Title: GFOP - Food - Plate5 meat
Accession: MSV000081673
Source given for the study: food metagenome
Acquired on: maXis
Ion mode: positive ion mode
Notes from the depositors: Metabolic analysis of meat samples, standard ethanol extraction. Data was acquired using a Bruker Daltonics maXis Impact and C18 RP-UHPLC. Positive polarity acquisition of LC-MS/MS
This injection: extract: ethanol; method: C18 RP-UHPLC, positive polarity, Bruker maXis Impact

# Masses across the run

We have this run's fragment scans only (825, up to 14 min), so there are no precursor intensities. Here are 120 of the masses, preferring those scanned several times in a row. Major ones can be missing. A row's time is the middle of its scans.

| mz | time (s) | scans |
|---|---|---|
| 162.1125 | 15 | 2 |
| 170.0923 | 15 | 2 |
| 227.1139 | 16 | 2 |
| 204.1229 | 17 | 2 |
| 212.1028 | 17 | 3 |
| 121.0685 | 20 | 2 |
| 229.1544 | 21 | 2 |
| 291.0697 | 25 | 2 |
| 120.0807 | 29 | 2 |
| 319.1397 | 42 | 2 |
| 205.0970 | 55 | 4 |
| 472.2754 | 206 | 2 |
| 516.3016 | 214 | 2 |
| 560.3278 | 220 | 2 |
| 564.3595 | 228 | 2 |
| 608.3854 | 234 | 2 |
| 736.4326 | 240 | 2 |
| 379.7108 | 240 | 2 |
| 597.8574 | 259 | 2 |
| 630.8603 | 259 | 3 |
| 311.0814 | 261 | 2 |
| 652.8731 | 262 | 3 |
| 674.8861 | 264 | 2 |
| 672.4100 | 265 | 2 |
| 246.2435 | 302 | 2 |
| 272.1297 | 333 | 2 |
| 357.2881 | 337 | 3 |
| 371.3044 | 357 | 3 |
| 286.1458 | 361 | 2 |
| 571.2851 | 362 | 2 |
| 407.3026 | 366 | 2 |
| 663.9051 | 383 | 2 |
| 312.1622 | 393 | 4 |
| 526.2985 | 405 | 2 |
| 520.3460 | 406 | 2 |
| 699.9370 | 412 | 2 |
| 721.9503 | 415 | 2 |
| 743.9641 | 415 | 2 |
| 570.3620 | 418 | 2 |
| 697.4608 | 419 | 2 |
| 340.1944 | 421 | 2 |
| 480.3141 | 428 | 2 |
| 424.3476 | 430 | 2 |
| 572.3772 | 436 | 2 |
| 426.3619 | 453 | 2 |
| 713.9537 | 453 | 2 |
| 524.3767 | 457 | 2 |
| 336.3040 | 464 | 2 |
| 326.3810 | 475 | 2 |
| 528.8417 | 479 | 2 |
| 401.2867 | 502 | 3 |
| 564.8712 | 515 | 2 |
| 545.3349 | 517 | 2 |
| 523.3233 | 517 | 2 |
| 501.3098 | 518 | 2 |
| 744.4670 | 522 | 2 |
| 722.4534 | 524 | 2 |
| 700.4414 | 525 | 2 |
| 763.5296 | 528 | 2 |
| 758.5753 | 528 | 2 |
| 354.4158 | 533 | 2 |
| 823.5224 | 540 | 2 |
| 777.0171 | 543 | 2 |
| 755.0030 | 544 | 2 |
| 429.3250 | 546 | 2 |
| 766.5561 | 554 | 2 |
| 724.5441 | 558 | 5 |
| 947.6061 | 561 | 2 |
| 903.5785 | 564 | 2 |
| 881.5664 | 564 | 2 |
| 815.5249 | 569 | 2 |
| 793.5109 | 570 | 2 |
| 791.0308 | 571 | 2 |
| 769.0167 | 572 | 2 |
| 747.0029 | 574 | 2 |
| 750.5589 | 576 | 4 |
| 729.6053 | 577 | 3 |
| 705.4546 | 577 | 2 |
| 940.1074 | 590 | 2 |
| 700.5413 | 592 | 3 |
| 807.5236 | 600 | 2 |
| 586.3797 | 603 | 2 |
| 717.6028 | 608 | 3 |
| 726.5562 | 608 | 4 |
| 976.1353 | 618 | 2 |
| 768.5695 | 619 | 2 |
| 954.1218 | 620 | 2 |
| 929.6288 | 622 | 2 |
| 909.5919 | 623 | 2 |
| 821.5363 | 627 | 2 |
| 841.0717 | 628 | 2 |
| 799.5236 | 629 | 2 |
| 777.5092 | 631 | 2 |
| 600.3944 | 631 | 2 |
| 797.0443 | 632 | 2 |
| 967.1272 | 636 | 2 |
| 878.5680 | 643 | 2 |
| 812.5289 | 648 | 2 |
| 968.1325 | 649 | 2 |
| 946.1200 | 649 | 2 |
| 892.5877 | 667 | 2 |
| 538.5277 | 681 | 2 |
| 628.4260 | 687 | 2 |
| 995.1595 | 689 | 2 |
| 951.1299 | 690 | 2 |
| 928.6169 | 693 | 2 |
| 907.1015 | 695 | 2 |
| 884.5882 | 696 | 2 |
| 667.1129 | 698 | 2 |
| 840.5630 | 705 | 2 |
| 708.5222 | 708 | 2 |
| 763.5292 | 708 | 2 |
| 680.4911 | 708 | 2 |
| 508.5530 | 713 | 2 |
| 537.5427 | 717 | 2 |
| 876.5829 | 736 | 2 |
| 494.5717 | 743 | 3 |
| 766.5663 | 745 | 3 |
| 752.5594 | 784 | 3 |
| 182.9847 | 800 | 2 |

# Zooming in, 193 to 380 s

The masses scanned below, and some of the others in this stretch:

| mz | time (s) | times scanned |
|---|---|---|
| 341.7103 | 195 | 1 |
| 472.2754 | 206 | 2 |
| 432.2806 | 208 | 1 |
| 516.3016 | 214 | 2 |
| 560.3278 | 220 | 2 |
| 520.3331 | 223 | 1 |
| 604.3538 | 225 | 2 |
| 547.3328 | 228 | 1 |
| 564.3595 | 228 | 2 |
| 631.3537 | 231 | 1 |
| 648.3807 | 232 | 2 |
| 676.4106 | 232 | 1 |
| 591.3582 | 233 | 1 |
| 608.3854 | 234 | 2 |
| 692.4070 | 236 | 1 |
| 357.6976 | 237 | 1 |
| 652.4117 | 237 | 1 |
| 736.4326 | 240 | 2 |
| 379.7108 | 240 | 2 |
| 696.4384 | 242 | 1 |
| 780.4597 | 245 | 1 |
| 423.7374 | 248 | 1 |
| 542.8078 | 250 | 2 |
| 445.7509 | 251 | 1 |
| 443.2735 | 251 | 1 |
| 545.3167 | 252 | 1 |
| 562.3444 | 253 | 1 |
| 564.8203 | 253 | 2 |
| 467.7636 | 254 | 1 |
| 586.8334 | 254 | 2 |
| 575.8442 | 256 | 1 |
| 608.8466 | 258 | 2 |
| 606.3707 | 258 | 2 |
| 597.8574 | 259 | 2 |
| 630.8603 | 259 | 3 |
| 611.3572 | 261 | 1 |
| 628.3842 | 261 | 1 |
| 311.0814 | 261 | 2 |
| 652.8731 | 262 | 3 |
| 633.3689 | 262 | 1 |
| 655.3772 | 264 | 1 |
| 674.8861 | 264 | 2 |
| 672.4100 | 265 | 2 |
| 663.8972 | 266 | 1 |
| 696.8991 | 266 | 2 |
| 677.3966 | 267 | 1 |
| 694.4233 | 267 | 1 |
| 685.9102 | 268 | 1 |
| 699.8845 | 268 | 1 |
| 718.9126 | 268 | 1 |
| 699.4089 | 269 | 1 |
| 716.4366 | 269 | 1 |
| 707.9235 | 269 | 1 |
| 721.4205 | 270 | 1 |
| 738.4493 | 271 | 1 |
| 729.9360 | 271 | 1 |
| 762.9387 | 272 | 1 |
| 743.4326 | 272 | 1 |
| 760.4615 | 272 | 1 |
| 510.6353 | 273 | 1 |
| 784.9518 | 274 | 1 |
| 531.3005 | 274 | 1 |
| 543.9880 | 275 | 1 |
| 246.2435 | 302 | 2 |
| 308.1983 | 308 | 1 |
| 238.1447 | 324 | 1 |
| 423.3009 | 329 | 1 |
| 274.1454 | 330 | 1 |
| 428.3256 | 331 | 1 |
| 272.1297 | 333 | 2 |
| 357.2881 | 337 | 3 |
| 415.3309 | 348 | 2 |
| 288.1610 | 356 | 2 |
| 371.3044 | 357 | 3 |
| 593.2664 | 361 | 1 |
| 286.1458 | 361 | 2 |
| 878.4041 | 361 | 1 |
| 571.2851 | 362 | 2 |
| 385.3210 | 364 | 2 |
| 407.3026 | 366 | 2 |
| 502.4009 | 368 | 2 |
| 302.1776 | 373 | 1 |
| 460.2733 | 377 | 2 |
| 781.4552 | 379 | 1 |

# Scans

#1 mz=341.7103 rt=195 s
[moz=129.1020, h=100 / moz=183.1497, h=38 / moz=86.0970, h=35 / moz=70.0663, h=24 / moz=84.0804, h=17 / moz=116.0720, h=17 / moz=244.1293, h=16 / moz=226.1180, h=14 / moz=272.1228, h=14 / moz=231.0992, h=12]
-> Small ions: 116.0720 C5H10NO2+, 86.0970 C5H12N+, 84.0804 C5H10N+, 70.0663 C4H8N+.

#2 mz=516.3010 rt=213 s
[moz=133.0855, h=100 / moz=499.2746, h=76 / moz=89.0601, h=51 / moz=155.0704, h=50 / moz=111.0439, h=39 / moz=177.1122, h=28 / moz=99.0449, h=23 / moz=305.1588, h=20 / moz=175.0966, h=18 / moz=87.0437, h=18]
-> Likely formula C22H42O12 ([M+NH4]+, ion C22H46NO12+). (p = 0.91).
Fragment ions:
499.2746 C22H43O12+ (NH3 lost)
177.1122 C8H17O4+
175.0966 C8H15O4+
155.0704 C8H11O3+
111.0439 C6H7O2+
99.0449 C5H7O2+
89.0601 C4H9O2+
87.0437 C4H7O2+
Possible structures for C22H42O12 [M+NH4]+ (probability):
OCCOCCOCCOCCOC1COC2C(OCCOCCOCCOCCO)COC12 0.35
O=C(CCCCC(=O)OCCOCCOCCOCCO)OCCOCCOCCOCCO 0.16
something else 0.49

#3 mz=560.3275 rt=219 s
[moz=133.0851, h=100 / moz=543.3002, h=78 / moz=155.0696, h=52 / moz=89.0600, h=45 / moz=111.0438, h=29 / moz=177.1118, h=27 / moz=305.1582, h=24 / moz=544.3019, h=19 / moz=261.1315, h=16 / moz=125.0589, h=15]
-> Likely formula C24H46O13 ([M+NH4]+, ion C24H50NO13+). (p = 0.98).
Fragment ions:
543.3002 C24H47O13+ (NH3 lost)
305.1582 C14H25O7+
261.1315 C12H21O6+
177.1118 C8H17O4+
155.0696 C8H11O3+
125.0589 C7H9O2+
111.0438 C6H7O2+
89.0600 C4H9O2+

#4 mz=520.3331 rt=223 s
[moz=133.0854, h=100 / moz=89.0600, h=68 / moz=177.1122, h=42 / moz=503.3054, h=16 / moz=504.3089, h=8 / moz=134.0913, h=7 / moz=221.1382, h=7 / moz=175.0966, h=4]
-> Level 2: undecaethylene glycol | C22H46O12 | [M+NH4]+ | OCCOCCOCCOCCOCCOCCOCCOCCOCCOCCOCCO.
Fragment ions:
503.3054 C22H47O12+ (NH3 lost)
221.1382 C10H21O5+ (piece *CCOCCOCCOCCOCCO)
177.1122 C8H17O4+ (piece *CCOCCOCCOCCO)
175.0966 C8H15O4+
89.0600 C4H9O2+ (piece *CCOCCO)

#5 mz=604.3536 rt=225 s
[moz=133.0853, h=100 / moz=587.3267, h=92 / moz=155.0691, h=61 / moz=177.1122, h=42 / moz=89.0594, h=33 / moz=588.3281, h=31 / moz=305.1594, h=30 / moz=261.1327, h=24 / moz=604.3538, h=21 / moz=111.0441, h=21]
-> Likely formula C26H50O14 ([M+NH4]+, ion C26H54NO14+). (p = 0.95).
Fragment ions:
604.3538 C26H54NO14+ (precursor)
587.3267 C26H51O14+ (NH3 lost)
305.1594 C14H25O7+
261.1327 C12H21O6+
177.1122 C8H17O4+
155.0691 C8H11O3+
111.0441 C6H7O2+
89.0594 C4H9O2+

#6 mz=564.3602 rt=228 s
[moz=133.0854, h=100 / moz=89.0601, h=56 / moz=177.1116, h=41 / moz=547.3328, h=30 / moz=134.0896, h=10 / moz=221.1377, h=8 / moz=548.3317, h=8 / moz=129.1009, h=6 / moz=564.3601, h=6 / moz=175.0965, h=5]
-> Formula C24H50O13, ion [M+NH4]+. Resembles dodecaethylene glycol (OCCOCCOCCOCCOCCOCCOCCOCCOCCOCCOCCOCCO) but not peak for peak; possibly an isomer.
Fragment ions:
564.3601 C24H54NO13+ (precursor)
548.3317 C23H50NO13+ (CH4 lost)
547.3328 C24H51O13+ (NH3 lost)
221.1377 C10H21O5+
177.1116 C8H17O4+
175.0965 C8H15O4+
89.0601 C4H9O2+

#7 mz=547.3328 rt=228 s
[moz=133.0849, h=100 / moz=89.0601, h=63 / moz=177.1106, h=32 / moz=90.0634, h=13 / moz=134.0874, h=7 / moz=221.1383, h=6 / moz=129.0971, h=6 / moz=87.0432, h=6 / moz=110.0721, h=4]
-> Elutes with scan 6, and the two masses fit one molecule, C24H50O13, as [M+NH4]+ there and [M+H]+ here. [M+H]+ of C24H50O13, probably dodecaethylene glycol, OCCOCCOCCOCCOCCOCCOCCOCCOCCOCCOCCOCCO. (p = 0.82).
Fragment ions:
221.1383 C10H21O5+ (piece *CCOCCOCCOCCOCCO)
177.1106 C8H17O4+ (piece *CCOCCOCCOCCO)
89.0601 C4H9O2+ (piece *CCOCCO)
87.0432 C4H7O2+
Possible structures for C24H50O13 [M+H]+ (probability):
dodecaethylene glycol, OCCOCCOCCOCCOCCOCCOCCOCCOCCOCCOCCOCCO 0.82
something else 0.18

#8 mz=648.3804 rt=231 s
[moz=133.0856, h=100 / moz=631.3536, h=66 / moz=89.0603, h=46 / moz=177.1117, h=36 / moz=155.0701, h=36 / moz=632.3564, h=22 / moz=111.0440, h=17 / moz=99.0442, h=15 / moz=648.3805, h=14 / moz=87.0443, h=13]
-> Likely formula C28H54O15 ([M+NH4]+, ion C28H58NO15+). (p = 0.94).
Fragment ions:
648.3805 C28H58NO15+ (precursor)
631.3536 C28H55O15+ (NH3 lost)
177.1117 C8H17O4+
155.0701 C8H11O3+
111.0440 C6H7O2+
99.0442 C5H7O2+
89.0603 C4H9O2+
87.0443 C4H7O2+
Possible structures for C28H54O15 [M+NH4]+ (probability):
OCCOCCOCCOCCOCCOCCOC1COC2C(OCCOCCOCCOCCOCCO)COC12 (in silico) 0.08
O=C(O)CCCCC(=O)OCCOCCOCCOCCOCCOCCOCCOCCOCCOCCOCCO 0.05
something else 0.87

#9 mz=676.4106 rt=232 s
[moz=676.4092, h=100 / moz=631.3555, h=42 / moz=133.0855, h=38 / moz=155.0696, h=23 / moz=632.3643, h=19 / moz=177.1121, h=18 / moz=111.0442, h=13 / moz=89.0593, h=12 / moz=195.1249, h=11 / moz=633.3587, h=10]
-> Precursor loses C2H7N to 631.3555. Small ions: 89.0593 C4H9O2+.

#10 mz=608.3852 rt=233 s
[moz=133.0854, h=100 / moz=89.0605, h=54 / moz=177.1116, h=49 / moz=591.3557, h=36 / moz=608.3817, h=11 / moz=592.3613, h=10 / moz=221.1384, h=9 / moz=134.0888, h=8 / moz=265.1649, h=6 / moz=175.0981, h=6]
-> [M+NH4]+ of C26H54O14. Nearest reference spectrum HO-PEG13-OH, OCCOCCOCCOCCOCCOCCOCCOCCOCCOCCOCCOCCOCCO; the fit is partial, so an isomer is as likely.
Fragment ions:
608.3817 C26H58NO14+ (precursor)
591.3557 C26H55O14+ (NH3 lost)
265.1649 C12H25O6+
221.1384 C10H21O5+
177.1116 C8H17O4+
89.0605 C4H9O2+

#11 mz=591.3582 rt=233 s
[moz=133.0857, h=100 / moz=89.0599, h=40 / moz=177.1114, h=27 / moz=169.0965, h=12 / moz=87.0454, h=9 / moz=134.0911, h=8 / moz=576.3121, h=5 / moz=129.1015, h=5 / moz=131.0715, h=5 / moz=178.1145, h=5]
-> Appears at about the same time as scan 10, and the two masses fit one molecule, C26H54O14, as [M+NH4]+ there and [M+H]+ here. Level 3: C26H54O14 | [M+H]+ | HO-PEG13-OH or isomer | OCCOCCOCCOCCOCCOCCOCCOCCOCCOCCOCCOCCOCCO.
Fragment ions:
177.1114 C8H17O4+
131.0715 C6H11O3+
89.0599 C4H9O2+
87.0454 C4H7O2+

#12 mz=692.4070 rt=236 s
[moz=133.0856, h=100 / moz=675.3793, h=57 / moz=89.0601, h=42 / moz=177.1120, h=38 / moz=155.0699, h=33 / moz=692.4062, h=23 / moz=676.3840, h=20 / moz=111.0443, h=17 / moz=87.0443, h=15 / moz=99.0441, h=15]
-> Likely formula C30H58O16 ([M+NH4]+, ion C30H62NO16+). (p = 0.92).
Fragment ions:
692.4062 C30H62NO16+ (precursor)
675.3793 C30H59O16+ (NH3 lost)
177.1120 C8H17O4+
155.0699 C8H11O3+
111.0443 C6H7O2+
99.0441 C5H7O2+
89.0601 C4H9O2+
87.0443 C4H7O2+
Possible structures for C30H58O16 [M+NH4]+ (probability):
OCCOCCOCCOCCOCCOCCOC1COC2C(OCCOCCOCCOCCOCCOCCO)COC12 (in silico) 0.08
O=C(O)CCCCC(=O)OCCOCCOCCOCCOCCOCCOCCOCCOCCOCCOCCOCCO 0.04
O=C(CCCCC(=O)OCCOCCOCCOCCOCCOCCO)OCCOCCOCCOCCOCCOCCO (in silico) 0.03
something else 0.85

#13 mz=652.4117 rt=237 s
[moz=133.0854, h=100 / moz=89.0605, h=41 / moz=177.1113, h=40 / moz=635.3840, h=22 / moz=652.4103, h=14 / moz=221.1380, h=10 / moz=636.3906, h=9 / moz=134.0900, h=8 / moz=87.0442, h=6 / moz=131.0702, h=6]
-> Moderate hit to HO-PEG14-OH, OCCOCCOCCOCCOCCOCCOCCOCCOCCOCCOCCOCCOCCOCCO; C28H58O15 as [M+NH4]+. The formula is firmer than the structure.
Fragment ions:
652.4103 C28H62NO15+ (precursor)
221.1380 C10H21O5+
177.1113 C8H17O4+
131.0702 C6H11O3+
89.0605 C4H9O2+
87.0442 C4H7O2+

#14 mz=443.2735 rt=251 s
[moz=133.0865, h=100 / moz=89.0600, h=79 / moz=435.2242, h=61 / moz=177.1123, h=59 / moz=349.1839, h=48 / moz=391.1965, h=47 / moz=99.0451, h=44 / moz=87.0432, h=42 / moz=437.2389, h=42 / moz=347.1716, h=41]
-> Small ions: 89.0600 C4H9O2+, 87.0432 C4H7O2+.

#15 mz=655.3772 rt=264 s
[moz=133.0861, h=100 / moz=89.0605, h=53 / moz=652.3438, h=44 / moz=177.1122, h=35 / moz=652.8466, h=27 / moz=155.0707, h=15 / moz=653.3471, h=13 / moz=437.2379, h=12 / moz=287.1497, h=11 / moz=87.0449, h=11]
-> Small ions: 89.0605 C4H9O2+, 87.0449 C4H7O2+.

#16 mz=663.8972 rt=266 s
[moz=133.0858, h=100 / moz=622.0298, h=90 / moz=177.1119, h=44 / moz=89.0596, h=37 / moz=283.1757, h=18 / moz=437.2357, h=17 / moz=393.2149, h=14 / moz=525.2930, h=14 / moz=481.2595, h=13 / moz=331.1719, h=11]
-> Small ions: 89.0596 C4H9O2+.

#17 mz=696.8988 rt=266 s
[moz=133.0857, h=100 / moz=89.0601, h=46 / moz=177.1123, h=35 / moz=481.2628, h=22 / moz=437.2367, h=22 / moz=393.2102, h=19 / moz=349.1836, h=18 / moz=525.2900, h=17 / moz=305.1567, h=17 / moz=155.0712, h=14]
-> Small ions: 89.0601 C4H9O2+.

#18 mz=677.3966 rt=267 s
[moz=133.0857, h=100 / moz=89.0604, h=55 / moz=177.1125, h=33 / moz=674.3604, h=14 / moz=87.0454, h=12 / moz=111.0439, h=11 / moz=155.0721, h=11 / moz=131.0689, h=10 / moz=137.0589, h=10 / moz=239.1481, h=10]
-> Small ions: 89.0604 C4H9O2+, 87.0454 C4H7O2+.

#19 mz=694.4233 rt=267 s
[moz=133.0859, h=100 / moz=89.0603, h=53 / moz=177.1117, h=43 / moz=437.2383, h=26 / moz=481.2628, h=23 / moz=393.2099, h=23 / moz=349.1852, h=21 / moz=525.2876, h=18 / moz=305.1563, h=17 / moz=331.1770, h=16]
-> Small ions: 89.0603 C4H9O2+.

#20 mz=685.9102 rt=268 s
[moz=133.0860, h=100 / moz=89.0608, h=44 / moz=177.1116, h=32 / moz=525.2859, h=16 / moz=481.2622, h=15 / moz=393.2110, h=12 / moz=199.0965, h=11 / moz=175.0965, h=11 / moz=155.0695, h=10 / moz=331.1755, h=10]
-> Small ions: 89.0608 C4H9O2+.

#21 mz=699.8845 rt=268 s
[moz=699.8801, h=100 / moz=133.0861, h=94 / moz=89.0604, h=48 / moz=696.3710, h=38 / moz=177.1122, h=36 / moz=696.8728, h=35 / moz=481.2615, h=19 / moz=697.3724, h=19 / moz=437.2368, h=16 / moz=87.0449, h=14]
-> Small ions: 89.0604 C4H9O2+, 87.0449 C4H7O2+.

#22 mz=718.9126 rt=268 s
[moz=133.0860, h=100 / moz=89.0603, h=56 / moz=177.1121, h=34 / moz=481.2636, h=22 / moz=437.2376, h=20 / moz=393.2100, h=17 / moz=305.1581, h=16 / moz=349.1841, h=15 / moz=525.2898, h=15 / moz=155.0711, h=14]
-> Small ions: 89.0603 C4H9O2+.

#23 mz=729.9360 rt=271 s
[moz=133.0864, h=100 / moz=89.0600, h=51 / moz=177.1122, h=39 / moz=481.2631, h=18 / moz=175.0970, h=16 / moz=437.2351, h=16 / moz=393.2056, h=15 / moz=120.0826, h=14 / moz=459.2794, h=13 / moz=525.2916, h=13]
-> Small ions: 89.0600 C4H9O2+.

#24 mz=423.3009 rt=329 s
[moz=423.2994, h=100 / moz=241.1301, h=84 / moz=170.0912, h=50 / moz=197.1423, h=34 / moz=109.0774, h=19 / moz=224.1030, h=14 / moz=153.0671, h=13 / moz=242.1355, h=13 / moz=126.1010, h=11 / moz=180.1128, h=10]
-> Likely CCCCCCCCCCCC(=O)NCCC(=O)NC(Cc1cncn1C)C(=O)O or a close isomer (C22H38N4O4, [M+H]+). (p = 0.72).
Fragment ions:
423.2994 C22H39N4O4+ (precursor)
241.1301 C10H17N4O3+
224.1030 C10H14N3O3+
180.1128 C9H14N3O+
170.0912 C7H12N3O2+
153.0671 C7H9N2O2+
109.0774 C6H9N2+

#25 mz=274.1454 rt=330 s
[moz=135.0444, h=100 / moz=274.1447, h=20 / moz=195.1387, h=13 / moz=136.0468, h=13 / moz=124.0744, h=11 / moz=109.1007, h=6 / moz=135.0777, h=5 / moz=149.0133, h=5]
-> [M+H]+ of C16H19NO3; best candidate, uncertain: Piperamide-C5:1, O=C(C=CCCc1ccc2c(c1)OCO2)N1CCCC1. (p = 0.70). Likely class: Benzodioxoles.
Fragment ions:
274.1447 C16H20NO3+ (precursor)
135.0444 C8H7O2+
124.0744 C7H10NO+
109.1007 C8H13+
Possible structures for C16H19NO3 [M+H]+ (probability):
Piperamide-C5:1, O=C(C=CCCc1ccc2c(c1)OCO2)N1CCCC1 0.70
something else 0.30

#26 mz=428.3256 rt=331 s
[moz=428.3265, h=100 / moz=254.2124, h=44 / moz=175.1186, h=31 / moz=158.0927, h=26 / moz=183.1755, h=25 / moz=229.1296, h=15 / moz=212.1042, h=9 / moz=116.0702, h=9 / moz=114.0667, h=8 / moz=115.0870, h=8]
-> Small ions: 116.0702 C5H10NO2+, 115.0870 C5H11N2O+.

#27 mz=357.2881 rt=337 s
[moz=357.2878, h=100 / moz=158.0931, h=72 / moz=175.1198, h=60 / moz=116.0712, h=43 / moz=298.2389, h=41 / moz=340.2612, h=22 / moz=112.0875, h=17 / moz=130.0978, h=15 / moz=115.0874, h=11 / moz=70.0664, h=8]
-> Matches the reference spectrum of Arg-C12:0. Formula C18H36N4O3, ion [M+H]+, structure C(CCCCCCCCC)CC(=O)NC(CCCN=C(N)N)C(=O)O. Chain isomers are possible.
Fragment ions:
357.2878 C18H37N4O3+ (precursor)
340.2612 C18H34N3O3+ (NH3 lost)
298.2389 C17H32NO3+ (CH5N3 lost)
175.1198 C6H15N4O2+
158.0931 C6H12N3O2+
130.0978 C5H12N3O+
116.0712 C5H10NO2+
115.0874 C5H11N2O+
112.0875 C5H10N3+

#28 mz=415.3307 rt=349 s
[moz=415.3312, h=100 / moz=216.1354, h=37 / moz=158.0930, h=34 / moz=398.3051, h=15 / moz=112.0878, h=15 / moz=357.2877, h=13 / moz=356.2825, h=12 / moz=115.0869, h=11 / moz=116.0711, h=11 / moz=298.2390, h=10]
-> Likely formula C21H42N4O4 ([M+H]+, ion C21H43N4O4+). (p = 0.97).
Fragment ions:
415.3312 C21H43N4O4+ (precursor)
398.3051 C21H40N3O4+ (NH3 lost)
357.2877 C18H37N4O3+ (C3H6O lost)
356.2825 C20H38NO4+ (CH5N3 lost)
298.2390 C17H32NO3+
216.1354 C9H18N3O3+
158.0930 C6H12N3O2+
116.0711 C5H10NO2+
115.0869 C5H11N2O+
112.0878 C5H10N3+

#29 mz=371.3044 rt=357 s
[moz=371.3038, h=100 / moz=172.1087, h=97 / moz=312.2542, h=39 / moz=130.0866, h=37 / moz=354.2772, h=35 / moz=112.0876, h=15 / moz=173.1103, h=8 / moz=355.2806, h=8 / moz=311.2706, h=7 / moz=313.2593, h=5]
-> Likely CCCCCCCCCCCC(=O)NC(CCCN=C(N)N)C(=O)OC or a close isomer (C19H38N4O3, [M+H]+). (p = 0.74).
Fragment ions:
371.3038 C19H39N4O3+ (precursor)
354.2772 C19H36N3O3+ (NH3 lost)
312.2542 C18H34NO3+ (CH5N3 lost)
311.2706 C18H35N2O2+ (CH4N2O lost)
172.1087 C7H14N3O2+
130.0866 C6H12NO2+
112.0876 C5H10N3+

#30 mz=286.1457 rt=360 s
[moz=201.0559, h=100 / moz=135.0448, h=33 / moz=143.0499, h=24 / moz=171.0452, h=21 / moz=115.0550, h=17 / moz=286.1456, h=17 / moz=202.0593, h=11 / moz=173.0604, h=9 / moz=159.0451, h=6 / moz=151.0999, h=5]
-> Piperine, C17H19NO3, [M+H]+, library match (level 2). SMILES O=C(C=CC=Cc1ccc2c(c1)OCO2)N1CCCCC1.
Fragment ions:
286.1456 C17H20NO3+ (precursor)
201.0559 C12H9O3+ (piece *C(=O)C=CC=Cc1ccc2c(c1)OCO2)
173.0604 C11H9O2+ (piece *C=CC=Cc1ccc2c(c1)OCO2)
171.0452 C11H7O2+
159.0451 C10H7O2+
143.0499 C10H7O+
135.0448 C8H7O2+
115.0550 C9H7+

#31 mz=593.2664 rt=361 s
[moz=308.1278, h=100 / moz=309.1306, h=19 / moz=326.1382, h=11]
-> Elutes with scan 30, and the two masses fit one molecule, C17H19NO3, as [M+H]+ there and [2M+Na]+ here. So this ion is probably C34H38N2NaO6+.

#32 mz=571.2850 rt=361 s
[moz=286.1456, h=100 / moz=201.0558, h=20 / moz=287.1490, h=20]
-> Comes out with scan 30, and together they fit one molecule, C17H19NO3, as [M+H]+ there and [2M+H]+ here. So this ion is probably C34H39N2O6+.
Fragment ions:
286.1456 C17H20NO3+
201.0558 C12H9O3+

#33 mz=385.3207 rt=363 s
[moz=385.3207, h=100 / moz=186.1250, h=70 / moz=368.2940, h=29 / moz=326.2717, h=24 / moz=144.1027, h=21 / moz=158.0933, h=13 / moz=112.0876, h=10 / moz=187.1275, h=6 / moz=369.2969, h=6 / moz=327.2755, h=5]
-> [M+H]+ of C20H40N4O3; a weak lead is Ethyl lauroyl arginate, CCCCCCCCCCCC(=O)NC(CCCN=C(N)N)C(=O)OCC or something close to it. A better scan would help confirm this. (p = 0.56).
Fragment ions:
385.3207 C20H41N4O3+ (precursor)
368.2940 C20H38N3O3+ (NH3 lost)
326.2717 C19H36NO3+ (CH5N3 lost)
186.1250 C8H16N3O2+
158.0933 C6H12N3O2+
144.1027 C7H14NO2+
112.0876 C5H10N3+

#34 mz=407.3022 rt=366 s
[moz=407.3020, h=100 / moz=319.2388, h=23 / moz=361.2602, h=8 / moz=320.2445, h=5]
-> Elutes with scan 33, and the two masses fit one molecule, C20H40N4O3, as [M+H]+ there and [M+Na]+ here. [M+Na]+ of C20H40N4O3; a weak lead is Ethyl lauroyl arginate, CCCCCCCCCCCC(=O)NC(CCCN=C(N)N)C(=O)OCC or something close to it. This ion alone may not settle the call. (p = 0.67).
Fragment ions:
407.3020 C20H40N4NaO3+ (precursor)
361.2602 C18H34N4NaO2+ (C2H6O lost)

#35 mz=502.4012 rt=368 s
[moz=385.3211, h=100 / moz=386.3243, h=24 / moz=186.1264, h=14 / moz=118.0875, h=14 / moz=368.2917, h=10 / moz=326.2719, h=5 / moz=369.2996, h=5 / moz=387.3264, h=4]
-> Tentative formulas, best first: C28H57NO4P+ 0.73; C30H52N3O3+ 0.18. The first would be C28H56NO4P as [M+H]+. If C28H57NO4P+: fragment formulas: 368.2917 C18H43NO4P+, 186.1264 C13H16N+.

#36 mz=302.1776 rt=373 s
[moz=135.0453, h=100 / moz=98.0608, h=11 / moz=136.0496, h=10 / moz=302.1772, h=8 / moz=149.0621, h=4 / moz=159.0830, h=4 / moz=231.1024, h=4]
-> [M+H]+ of C18H23NO3; best candidate, uncertain: Piperamide-C7:1, O=C(CCCCC=Cc1ccc2c(c1)OCO2)N1CCCC1. (p = 0.60).
Fragment ions:
302.1772 C18H24NO3+ (precursor)
231.1024 C14H15O3+ (C4H9N lost)
135.0453 C8H7O2+
98.0608 C5H8NO+
Possible structures for C18H23NO3 [M+H]+ (probability):
Piperamide-C7:1, O=C(CCCCC=Cc1ccc2c(c1)OCO2)N1CCCC1 0.60
CC(=CCC(=O)N1CCCC1)CCc1ccc2c(c1)OCO2 (in silico) 0.03
something else 0.37

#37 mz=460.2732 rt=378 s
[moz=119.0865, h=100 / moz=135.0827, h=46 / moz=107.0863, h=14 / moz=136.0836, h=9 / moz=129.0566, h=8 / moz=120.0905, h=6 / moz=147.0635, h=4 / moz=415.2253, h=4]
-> Small ions: 119.0865 C9H11+, 107.0863 C8H11+.

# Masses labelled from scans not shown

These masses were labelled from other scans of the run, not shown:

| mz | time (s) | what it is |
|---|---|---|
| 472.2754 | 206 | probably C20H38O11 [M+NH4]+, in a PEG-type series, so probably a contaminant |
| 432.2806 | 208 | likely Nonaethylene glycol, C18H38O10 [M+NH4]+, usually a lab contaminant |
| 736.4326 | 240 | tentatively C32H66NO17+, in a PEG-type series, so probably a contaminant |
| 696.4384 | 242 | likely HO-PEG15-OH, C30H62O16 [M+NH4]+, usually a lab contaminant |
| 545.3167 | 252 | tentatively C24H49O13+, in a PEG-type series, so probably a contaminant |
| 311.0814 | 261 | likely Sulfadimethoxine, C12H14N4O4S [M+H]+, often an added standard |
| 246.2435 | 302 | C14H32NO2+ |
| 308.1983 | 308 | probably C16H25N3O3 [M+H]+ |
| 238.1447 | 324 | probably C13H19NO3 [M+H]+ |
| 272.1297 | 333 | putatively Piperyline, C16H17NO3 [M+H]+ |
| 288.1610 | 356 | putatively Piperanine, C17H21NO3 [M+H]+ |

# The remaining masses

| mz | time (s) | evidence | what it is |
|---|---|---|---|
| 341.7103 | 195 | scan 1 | unassigned |
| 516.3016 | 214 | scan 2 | probably C22H42O12 [M+NH4]+, in a PEG-type series, so probably a contaminant |
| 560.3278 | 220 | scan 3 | probably C24H46O13 [M+NH4]+, in a PEG-type series, so probably a contaminant |
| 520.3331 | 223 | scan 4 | putatively undecaethylene glycol, C22H46O12 [M+NH4]+, usually a lab contaminant |
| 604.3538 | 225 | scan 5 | probably C26H50O14 [M+NH4]+, in a PEG-type series, so probably a contaminant |
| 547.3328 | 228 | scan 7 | likely dodecaethylene glycol, C24H50O13 [M+H]+, usually a lab contaminant |
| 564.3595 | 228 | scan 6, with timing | probably [M+NH4]+ of the molecule that gives 547.3328 (likely dodecaethylene glycol), usually a lab contaminant |
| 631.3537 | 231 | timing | probably [M+H]+ of the molecule that gives 648.3807 (C28H54O15), in a PEG-type series, so probably a contaminant |
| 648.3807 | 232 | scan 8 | probably C28H54O15 [M+NH4]+, in a PEG-type series, so probably a contaminant |
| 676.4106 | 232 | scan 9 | unassigned |
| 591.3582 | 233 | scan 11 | tentatively HO-PEG13-OH or an isomer, C26H54O14 [M+H]+, usually a lab contaminant |
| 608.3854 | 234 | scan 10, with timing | probably [M+NH4]+ of the molecule that gives 591.3582 (tentatively HO-PEG13-OH or an isomer), usually a lab contaminant |
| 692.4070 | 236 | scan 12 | probably C30H58O16 [M+NH4]+, in a PEG-type series, so probably a contaminant |
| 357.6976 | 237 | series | probably an ethoxylated polymer, in a series 44.026 Da apart in neutral mass |
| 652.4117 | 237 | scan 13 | tentatively HO-PEG14-OH or an isomer, C28H58O15 [M+NH4]+, usually a lab contaminant |
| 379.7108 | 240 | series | probably an ethoxylated polymer, in a series 44.026 Da apart in neutral mass |
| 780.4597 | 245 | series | probably an ethoxylated polymer, in a series 44.026 Da apart in neutral mass |
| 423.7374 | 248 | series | probably an ethoxylated polymer, in a series 44.026 Da apart in neutral mass |
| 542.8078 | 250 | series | probably an ethoxylated polymer, in a series 44.026 Da apart in neutral mass |
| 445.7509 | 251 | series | probably an ethoxylated polymer, in a series 44.026 Da apart in neutral mass |
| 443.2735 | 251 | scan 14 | unassigned |
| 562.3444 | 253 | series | probably an ethoxylated polymer, in a series 44.026 Da apart in neutral mass |
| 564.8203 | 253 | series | probably an ethoxylated polymer, in a series 44.026 Da apart in neutral mass |
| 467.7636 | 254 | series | probably an ethoxylated polymer, in a series 44.026 Da apart in neutral mass |
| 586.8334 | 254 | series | probably an ethoxylated polymer, in a series 44.026 Da apart in neutral mass |
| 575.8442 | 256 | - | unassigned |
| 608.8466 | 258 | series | probably an ethoxylated polymer, in a series 44.026 Da apart in neutral mass |
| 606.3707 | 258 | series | probably an ethoxylated polymer, in a series 44.026 Da apart in neutral mass |
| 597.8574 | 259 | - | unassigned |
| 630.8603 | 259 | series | probably an ethoxylated polymer, in a series 44.026 Da apart in neutral mass |
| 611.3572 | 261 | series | probably an ethoxylated polymer, in a series 44.026 Da apart in neutral mass |
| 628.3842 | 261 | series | probably an ethoxylated polymer, in a series 44.026 Da apart in neutral mass |
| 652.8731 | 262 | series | probably an ethoxylated polymer, in a series 44.026 Da apart in neutral mass |
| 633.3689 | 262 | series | probably an ethoxylated polymer, in a series 44.026 Da apart in neutral mass |
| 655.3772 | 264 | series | probably an ethoxylated polymer, in a series 44.026 Da apart in neutral mass |
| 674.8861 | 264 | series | probably an ethoxylated polymer, in a series 44.026 Da apart in neutral mass |
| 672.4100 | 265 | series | probably an ethoxylated polymer, in a series 44.026 Da apart in neutral mass |
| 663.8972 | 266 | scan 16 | unassigned |
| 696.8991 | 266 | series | probably an ethoxylated polymer, in a series 44.026 Da apart in neutral mass |
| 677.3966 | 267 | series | probably an ethoxylated polymer, in a series 44.026 Da apart in neutral mass |
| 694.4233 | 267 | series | probably an ethoxylated polymer, in a series 44.026 Da apart in neutral mass |
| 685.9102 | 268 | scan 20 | unassigned |
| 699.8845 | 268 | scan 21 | unassigned |
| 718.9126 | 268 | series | probably an ethoxylated polymer, in a series 44.026 Da apart in neutral mass |
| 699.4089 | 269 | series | probably an ethoxylated polymer, in a series 44.026 Da apart in neutral mass |
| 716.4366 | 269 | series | probably an ethoxylated polymer, in a series 44.026 Da apart in neutral mass |
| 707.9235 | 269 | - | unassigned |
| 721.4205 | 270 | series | probably an ethoxylated polymer, in a series 44.026 Da apart in neutral mass |
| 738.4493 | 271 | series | probably an ethoxylated polymer, in a series 44.026 Da apart in neutral mass |
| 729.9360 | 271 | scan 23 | unassigned |
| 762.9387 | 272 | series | probably an ethoxylated polymer, in a series 44.026 Da apart in neutral mass |
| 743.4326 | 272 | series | probably an ethoxylated polymer, in a series 44.026 Da apart in neutral mass |
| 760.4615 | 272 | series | probably an ethoxylated polymer, in a series 44.026 Da apart in neutral mass |
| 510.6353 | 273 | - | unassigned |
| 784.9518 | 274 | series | probably an ethoxylated polymer, in a series 44.026 Da apart in neutral mass |
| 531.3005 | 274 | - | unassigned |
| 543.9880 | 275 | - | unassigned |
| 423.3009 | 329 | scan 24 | likely CCCCCCCCCCCC(=O)NCCC(=O)NC(Cc1cncn1C)C(=O)O or an isomer, C22H38N4O4 [M+H]+ |
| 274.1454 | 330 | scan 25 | tentatively Piperamide-C5:1, C16H19NO3 [M+H]+ |
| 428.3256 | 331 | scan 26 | unassigned |
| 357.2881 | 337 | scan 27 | putatively Arg-C12:0 or an isomer, C18H36N4O3 [M+H]+ |
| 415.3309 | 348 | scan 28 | probably C21H42N4O4 [M+H]+ |
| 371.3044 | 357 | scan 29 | likely CCCCCCCCCCCC(=O)NC(CCCN=C(N)N)C(=O)OC or an isomer, C19H38N4O3 [M+H]+ |
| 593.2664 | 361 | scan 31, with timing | probably [2M+Na]+ of the molecule that gives 286.1458 (putatively Piperine) |
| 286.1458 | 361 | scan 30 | putatively Piperine, C17H19NO3 [M+H]+ |
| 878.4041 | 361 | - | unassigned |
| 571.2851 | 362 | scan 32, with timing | probably [2M+H]+ of the molecule that gives 286.1458 (putatively Piperine) |
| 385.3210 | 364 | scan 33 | tentatively Ethyl lauroyl arginate or an isomer, C20H40N4O3 [M+H]+ |
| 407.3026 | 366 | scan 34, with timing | probably [M+Na]+ of the molecule that gives 385.3210 (tentatively Ethyl lauroyl arginate or an isomer) |
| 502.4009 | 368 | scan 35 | unassigned |
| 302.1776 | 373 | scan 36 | tentatively Piperamide-C7:1, C18H23NO3 [M+H]+ |
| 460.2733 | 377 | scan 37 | unassigned |
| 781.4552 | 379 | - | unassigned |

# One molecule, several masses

- At 228 s, 2 masses probably come from one molecule, likely dodecaethylene glycol (C24H50O13), usually a lab contaminant: 547.3328 [M+H]+ and 564.3595 [M+NH4]+.
- At 232 s, 2 masses probably come from one molecule, C28H54O15, in a PEG-type series, so probably a contaminant: 648.3807 [M+NH4]+ and 631.3537 [M+H]+.
- At 233 s, 2 masses probably come from one molecule, tentatively HO-PEG13-OH or an isomer (C26H54O14), usually a lab contaminant: 591.3582 [M+H]+ and 608.3854 [M+NH4]+.
- At 361 s, 3 masses probably come from one molecule, putatively Piperine (C17H19NO3): 286.1458 [M+H]+, 571.2851 [2M+H]+ and 593.2664 [2M+Na]+.
- At 364 s, 2 masses probably come from one molecule, tentatively Ethyl lauroyl arginate or an isomer (C20H40N4O3): 385.3210 [M+H]+ and 407.3026 [M+Na]+.